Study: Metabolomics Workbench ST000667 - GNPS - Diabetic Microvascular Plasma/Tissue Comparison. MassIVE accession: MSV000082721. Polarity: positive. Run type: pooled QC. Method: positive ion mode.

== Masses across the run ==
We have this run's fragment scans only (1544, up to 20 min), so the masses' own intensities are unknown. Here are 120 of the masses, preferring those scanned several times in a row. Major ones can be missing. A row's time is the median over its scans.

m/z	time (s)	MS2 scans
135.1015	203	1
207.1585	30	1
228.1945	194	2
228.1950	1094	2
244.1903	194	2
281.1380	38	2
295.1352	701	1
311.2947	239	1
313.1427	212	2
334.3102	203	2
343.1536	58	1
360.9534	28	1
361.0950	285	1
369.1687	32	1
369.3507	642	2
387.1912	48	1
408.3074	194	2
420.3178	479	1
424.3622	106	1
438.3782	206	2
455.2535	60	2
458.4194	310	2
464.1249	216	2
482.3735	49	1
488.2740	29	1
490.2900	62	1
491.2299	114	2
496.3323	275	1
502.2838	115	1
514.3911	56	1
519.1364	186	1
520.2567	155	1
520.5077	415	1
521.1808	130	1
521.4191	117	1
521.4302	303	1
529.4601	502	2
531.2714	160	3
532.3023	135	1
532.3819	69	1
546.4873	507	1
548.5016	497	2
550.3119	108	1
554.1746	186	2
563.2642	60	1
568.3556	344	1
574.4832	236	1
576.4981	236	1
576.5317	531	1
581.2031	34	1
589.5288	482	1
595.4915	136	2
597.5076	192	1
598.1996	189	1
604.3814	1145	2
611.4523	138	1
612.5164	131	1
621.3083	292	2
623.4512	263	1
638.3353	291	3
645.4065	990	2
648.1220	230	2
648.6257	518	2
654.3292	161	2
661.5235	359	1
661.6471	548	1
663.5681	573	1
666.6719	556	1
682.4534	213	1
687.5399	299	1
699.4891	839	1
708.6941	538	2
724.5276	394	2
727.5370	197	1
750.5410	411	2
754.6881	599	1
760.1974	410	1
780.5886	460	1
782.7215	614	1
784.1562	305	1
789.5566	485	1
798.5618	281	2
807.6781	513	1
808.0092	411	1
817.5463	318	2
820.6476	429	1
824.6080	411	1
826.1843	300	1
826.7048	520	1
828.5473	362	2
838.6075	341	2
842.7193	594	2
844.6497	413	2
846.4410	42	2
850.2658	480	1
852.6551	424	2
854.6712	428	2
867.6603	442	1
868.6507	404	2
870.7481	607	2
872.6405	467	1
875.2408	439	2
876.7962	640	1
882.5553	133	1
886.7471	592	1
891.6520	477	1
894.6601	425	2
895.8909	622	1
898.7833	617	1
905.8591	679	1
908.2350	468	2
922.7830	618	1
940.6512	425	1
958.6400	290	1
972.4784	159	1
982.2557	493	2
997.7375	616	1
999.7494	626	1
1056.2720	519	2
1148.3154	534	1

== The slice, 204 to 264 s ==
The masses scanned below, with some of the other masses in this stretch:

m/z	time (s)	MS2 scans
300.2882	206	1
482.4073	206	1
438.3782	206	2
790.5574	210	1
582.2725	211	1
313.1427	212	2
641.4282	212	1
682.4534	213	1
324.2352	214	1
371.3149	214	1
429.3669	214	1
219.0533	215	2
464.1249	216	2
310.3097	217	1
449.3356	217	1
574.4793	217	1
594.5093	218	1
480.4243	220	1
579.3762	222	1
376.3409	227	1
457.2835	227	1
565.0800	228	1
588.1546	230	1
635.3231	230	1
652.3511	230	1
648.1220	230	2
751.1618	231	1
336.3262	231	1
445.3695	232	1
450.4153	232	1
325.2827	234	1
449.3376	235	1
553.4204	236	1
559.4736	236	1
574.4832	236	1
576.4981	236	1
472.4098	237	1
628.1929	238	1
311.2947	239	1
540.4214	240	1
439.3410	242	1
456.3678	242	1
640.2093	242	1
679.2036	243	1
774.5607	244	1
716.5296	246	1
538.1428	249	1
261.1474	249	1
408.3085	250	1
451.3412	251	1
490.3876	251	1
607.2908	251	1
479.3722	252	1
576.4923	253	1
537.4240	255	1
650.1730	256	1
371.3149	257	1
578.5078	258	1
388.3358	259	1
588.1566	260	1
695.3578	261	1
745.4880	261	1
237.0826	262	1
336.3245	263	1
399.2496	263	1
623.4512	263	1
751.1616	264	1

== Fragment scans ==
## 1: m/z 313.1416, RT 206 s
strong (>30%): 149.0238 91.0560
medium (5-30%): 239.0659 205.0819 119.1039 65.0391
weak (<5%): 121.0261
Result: Ion formula C19H21O4+; adduct and structure open. A better scan would help confirm this.

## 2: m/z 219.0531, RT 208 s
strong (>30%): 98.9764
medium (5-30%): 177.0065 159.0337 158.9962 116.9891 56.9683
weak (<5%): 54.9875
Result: Likely metal adduct ion. Confidence 0.60.

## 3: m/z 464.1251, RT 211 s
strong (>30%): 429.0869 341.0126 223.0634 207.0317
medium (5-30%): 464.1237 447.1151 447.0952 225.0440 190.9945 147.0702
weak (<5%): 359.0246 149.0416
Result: Likely siloxane background ion. Confidence 0.95.

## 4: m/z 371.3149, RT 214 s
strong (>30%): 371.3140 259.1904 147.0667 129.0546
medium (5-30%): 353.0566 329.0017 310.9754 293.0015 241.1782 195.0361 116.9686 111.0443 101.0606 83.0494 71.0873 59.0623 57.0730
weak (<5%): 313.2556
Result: Likely Di(2-ethylhexyl) adipate, CCCCC(CC)COC(=O)CCCCC(=O)OCC(CC)CCCC (C22H42O4, [M+H]+). Confidence 0.70. Likely class: Fatty Acyls. A better scan would help confirm this.
Peaks:
  83.0494 C5H7O+
  101.0606 C5H9O2+
  111.0443 C6H7O2+
  129.0546 C6H9O3+
  147.0667 C6H11O4+
  259.1904 C14H27O4+ from *OC(=O)CCCCC(=O)OCC(CC)CCCC
  371.3140 C22H43O4+ precursor
Candidates for C22H42O4 [M+H]+, with the chance of each:
  Di(2-ethylhexyl) adipate, CCCCC(CC)COC(=O)CCCCC(=O)OCC(CC)CCCC (0.70)
  Dioctyl adipate, CCCCCCCCOC(=O)CCCCC(=O)OCCCCCCCC (0.04)
  something else (0.26)

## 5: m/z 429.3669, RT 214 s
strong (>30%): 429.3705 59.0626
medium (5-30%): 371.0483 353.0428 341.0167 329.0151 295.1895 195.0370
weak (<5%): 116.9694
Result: Best ion formula, uncertain: C24H49N2O4+. Another ion of the same compound would help confirm this. Much of the strong signal is not assigned to this ion.

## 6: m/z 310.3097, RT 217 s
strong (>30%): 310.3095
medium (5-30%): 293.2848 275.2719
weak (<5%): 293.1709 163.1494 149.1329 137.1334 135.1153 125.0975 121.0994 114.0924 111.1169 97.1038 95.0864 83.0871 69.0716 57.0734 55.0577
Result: Probably FA 20:1 amide, C20H39NO, as [M+H]+. Confidence 0.76.
Peaks:
  83.0871 C6H11+
  95.0864 C7H11+
  111.1169 C8H15+
  114.0924 C6H12NO+
  125.0975 C8H13O+
  137.1334 C10H17+
  149.1329 C11H17+
  163.1494 C12H19+
  275.2719 C20H35+ loss of H2O + NH3
  293.2848 C20H37O+ loss of NH3
  310.3095 C20H40NO+ precursor

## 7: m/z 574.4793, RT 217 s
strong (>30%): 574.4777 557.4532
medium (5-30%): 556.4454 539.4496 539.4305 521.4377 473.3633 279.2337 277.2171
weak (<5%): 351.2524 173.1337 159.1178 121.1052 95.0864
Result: Ion formula C36H64NO4+; adduct and structure open. Confidence 0.99.
Peaks:
  159.1178 C12H15+
  173.1337 C13H17+
  277.2171 C18H29O2+
  279.2337 C18H31O2+
  473.3633 C30H49O4+
  521.4377 C36H57O2+ loss of 2 H2O + NH3
  539.4496 C36H59O3+ loss of H2O + NH3
  557.4532 C36H61O4+ loss of NH3
  574.4777 C36H64NO4+ precursor

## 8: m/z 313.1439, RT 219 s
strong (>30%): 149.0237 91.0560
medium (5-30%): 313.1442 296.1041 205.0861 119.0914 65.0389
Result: Likely Benzyl butyl phthalate, CCCCOC(=O)c1ccccc1C(=O)OCc1ccccc1 or a close isomer (C19H20O4, [M+H]+). Confidence 0.81. Likely class: Benzene and substituted derivatives.
Peaks:
  65.0389 C5H5+
  149.0237 C8H5O3+
  205.0861 C12H13O3+
  313.1442 C19H21O4+ precursor
Candidates for C19H20O4 [M+H]+, with the chance of each:
  Benzyl butyl phthalate, CCCCOC(=O)c1ccccc1C(=O)OCc1ccccc1 (0.45)
  something else (0.55)

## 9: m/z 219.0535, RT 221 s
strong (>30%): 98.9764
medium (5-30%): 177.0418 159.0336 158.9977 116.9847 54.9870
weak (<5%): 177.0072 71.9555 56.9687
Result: Likely metal adduct ion. Confidence 0.60.

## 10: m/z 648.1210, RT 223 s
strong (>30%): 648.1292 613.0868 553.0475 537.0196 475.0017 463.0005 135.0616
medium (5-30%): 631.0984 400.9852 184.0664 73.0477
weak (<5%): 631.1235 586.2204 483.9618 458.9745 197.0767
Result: Precursor loses NH3 to 631.0984, H2O + NH3 to 613.0868.

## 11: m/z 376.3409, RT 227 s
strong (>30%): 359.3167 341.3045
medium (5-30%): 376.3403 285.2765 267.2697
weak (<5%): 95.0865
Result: Likely formula C21H42O4 ([M+NH4]+, ion C21H46NO4+). Confidence 1.00.
Peaks:
  95.0865 C7H11+
  267.2697 C18H35O+
  341.3045 C21H41O3+ loss of H2O + NH3
  359.3167 C21H43O4+ loss of NH3
  376.3403 C21H46NO4+ precursor

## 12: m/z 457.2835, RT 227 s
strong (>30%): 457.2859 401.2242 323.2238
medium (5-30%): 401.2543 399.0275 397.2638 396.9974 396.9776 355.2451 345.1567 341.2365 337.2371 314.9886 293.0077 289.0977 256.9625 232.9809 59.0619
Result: Precursor loses C4H8 to 401.2242, C2H4O2 to 397.2638.

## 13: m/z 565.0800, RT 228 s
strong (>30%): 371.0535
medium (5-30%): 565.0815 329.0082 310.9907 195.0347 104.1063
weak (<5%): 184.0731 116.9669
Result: Small ions: 104.1063 C5H14NO+. Formula candidates: C16H27N2O16P2+, score 0.30.

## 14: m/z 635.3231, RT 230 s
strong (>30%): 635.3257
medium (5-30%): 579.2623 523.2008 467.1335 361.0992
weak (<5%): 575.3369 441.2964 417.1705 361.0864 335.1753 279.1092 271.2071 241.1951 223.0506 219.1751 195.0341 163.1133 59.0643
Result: Precursor loses C4H8 to 579.2623. Small ions: 163.1133 C11H15O+.

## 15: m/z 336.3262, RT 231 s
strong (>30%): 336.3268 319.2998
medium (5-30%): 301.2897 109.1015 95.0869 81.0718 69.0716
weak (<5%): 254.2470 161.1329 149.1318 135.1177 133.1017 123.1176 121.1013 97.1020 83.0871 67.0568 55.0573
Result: Ion formula C22H42NO+; adduct and structure open. Confidence 0.99.
Peaks:
  83.0871 C6H11+
  95.0869 C7H11+
  97.1020 C7H13+
  109.1015 C8H13+
  121.1013 C9H13+
  123.1176 C9H15+
  133.1017 C10H13+
  135.1177 C10H15+
  149.1318 C11H17+
  161.1329 C12H17+
  301.2897 C22H37+ loss of H2O + NH3
  319.2998 C22H39O+ loss of NH3
  336.3268 C22H42NO+ precursor

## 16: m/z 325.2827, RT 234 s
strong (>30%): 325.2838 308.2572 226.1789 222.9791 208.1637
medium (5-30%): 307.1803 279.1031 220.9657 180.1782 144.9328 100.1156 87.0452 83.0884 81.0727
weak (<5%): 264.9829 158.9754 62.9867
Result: Precursor loses NH3 to 308.2572. Small ions: 87.0452 C4H7O2+.

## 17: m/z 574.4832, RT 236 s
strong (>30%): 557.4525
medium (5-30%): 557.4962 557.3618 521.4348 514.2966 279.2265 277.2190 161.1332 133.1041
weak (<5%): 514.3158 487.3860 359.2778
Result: Ion formula C36H64NO4+; adduct and structure open. A better scan would help confirm this.

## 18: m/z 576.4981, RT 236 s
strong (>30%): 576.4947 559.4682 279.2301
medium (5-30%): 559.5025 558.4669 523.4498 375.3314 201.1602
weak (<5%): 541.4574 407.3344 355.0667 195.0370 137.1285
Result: Ion formula C36H66NO4+; adduct and structure open. A better scan would help confirm this.

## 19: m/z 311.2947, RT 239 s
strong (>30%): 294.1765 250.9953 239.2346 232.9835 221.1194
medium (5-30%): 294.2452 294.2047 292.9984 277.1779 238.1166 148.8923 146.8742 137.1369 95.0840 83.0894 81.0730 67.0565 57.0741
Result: Not annotated.

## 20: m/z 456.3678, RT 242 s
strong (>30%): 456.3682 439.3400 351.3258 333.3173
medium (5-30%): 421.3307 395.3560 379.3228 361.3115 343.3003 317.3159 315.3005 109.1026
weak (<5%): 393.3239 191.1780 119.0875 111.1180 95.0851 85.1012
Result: Likely formula C26H46O5 ([M+NH4]+, ion C26H50NO5+). Confidence 0.97.
Peaks:
  95.0851 C7H11+
  109.1026 C8H13+
  333.3173 C23H41O+
  343.3003 C24H39O+
  351.3258 C23H43O2+
  361.3115 C24H41O2+
  379.3228 C24H43O3+ loss of C2H7NO2
  395.3560 C25H47O3+ loss of CH3NO2
  421.3307 C26H45O4+ loss of H2O + NH3
  439.3400 C26H47O5+ loss of NH3
  456.3682 C26H50NO5+ precursor
Candidates for C26H46O5 [M+NH4]+, with the chance of each:
  CCCCCCCCCCCCCCCCCC=C1CC(CO)(COC(C)=O)OC1=O (0.46)
  something else (0.54)

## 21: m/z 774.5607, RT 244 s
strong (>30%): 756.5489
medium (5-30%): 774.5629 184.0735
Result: Best ion formula, uncertain: C42H81NO9P+. A better scan would help confirm this.

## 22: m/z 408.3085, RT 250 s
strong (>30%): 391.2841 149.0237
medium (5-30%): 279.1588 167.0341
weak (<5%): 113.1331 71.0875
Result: Likely formula C24H38O4 ([M+NH4]+, ion C24H42NO4+). Confidence 0.87. Likely class: Benzene and substituted derivatives.
Peaks:
  149.0237 C8H5O3+
  167.0341 C8H7O4+
  279.1588 C16H23O4+
  391.2841 C24H39O4+ loss of NH3

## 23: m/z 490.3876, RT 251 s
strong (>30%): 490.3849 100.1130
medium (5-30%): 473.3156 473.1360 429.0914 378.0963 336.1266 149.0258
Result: Small ions: 100.1130 C6H14N+. Formula candidates: C30H52NO4+, score 0.21.

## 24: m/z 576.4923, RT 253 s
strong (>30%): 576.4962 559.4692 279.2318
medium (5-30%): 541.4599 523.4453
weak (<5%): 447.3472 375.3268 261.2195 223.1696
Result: Likely formula C36H62O4 ([M+NH4]+, ion C36H66NO4+). Confidence 0.97. Likely class: Fatty Acyls.
Peaks:
  279.2318 C18H31O2+
  541.4599 C36H61O3+ loss of H2O + NH3
  559.4692 C36H63O4+ loss of NH3
  576.4962 C36H66NO4+ precursor

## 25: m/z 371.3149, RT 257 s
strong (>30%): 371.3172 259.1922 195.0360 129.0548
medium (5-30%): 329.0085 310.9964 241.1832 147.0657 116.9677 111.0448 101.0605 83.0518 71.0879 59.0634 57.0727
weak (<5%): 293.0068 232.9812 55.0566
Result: Likely formula C22H42O4 ([M+H]+, ion C22H43O4+). Confidence 0.99. Likely class: Fatty Acyls.
Peaks:
  101.0605 C5H9O2+
  111.0448 C6H7O2+
  129.0548 C6H9O3+
  147.0657 C6H11O4+
  259.1922 C14H27O4+
  371.3172 C22H43O4+ precursor

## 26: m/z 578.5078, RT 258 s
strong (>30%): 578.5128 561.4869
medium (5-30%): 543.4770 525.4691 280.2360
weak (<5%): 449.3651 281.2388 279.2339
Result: Likely formula C36H64O4 ([M+NH4]+, ion C36H68NO4+). Confidence 0.85. Likely class: Fatty Acyls.
Peaks:
  279.2339 C18H31O2+
  525.4691 C36H61O2+ loss of 2 H2O + NH3
  543.4770 C36H63O3+ loss of H2O + NH3
  561.4869 C36H65O4+ loss of NH3
  578.5128 C36H68NO4+ precursor

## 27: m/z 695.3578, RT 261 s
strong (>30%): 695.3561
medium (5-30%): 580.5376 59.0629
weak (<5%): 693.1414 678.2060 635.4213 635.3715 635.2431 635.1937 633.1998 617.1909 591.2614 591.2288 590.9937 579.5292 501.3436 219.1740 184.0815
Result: Best ion formula, uncertain: C35H57N2O8P2+. Another ion of the same compound would help confirm this.

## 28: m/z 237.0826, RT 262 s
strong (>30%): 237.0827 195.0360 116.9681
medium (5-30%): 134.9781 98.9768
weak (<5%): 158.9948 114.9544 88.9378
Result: Likely inorganic or metal-containing ion. Confidence 0.93.

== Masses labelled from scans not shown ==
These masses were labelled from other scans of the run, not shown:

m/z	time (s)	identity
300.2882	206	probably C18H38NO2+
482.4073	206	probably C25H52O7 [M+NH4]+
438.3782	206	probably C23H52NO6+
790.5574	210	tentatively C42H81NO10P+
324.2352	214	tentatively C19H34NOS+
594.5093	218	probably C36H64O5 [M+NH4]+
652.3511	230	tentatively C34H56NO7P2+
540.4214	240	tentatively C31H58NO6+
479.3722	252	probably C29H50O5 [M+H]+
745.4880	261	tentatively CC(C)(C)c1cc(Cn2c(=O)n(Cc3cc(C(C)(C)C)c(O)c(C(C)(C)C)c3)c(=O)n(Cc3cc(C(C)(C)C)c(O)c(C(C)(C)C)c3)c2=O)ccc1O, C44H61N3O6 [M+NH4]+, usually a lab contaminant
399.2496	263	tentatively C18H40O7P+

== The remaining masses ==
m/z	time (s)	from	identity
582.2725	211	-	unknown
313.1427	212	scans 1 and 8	likely Benzyl butyl phthalate or an isomer, C19H20O4 [M+H]+, usually a lab contaminant
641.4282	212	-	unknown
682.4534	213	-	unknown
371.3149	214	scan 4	likely Di(2-ethylhexyl) adipate, C22H42O4 [M+H]+, usually a lab contaminant
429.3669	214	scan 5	tentatively C24H49N2O4+ (the spectrum may be mixed)
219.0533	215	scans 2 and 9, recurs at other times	probably a metal adduct ion (perhaps background, or a peak's tail)
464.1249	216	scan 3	probably a siloxane background ion
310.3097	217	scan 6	likely FA 20:1 amide, C20H39NO [M+H]+
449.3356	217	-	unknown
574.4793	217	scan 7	C36H64NO4+
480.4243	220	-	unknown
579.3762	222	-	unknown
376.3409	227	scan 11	probably C21H42O4 [M+NH4]+
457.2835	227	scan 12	unknown
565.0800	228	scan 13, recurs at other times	unknown (perhaps background, or a peak's tail)
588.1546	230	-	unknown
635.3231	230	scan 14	unknown
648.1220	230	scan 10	unknown
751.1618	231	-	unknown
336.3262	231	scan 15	C22H42NO+
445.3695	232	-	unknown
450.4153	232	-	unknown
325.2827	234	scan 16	unknown
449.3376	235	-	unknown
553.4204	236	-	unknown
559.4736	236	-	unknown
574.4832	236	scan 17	probably C36H64NO4+
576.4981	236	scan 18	probably C36H66NO4+
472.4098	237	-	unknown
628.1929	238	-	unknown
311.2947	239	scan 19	unknown
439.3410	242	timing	probably [M+H]+ of the molecule that gives 456.3678 (C26H46O5)
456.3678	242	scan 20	probably C26H46O5 [M+NH4]+
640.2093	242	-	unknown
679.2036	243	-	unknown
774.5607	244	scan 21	tentatively C42H81NO9P+
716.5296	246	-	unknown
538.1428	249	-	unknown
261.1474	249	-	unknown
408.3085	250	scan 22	probably C24H38O4 [M+NH4]+
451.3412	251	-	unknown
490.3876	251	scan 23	unknown
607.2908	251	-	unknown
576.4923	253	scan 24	probably C36H62O4 [M+NH4]+
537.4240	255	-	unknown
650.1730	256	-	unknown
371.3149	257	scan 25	probably C22H42O4 [M+H]+
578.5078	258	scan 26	probably C36H64O4 [M+NH4]+
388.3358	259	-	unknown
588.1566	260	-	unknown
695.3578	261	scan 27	tentatively C35H57N2O8P2+
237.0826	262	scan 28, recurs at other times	probably an inorganic or metal-containing ion (perhaps background, or a peak's tail)
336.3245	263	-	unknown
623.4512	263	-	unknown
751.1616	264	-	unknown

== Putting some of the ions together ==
- At 242 s, 2 masses probably come from one molecule, C26H46O5: 456.3678 [M+NH4]+ and 439.3410 [M+H]+.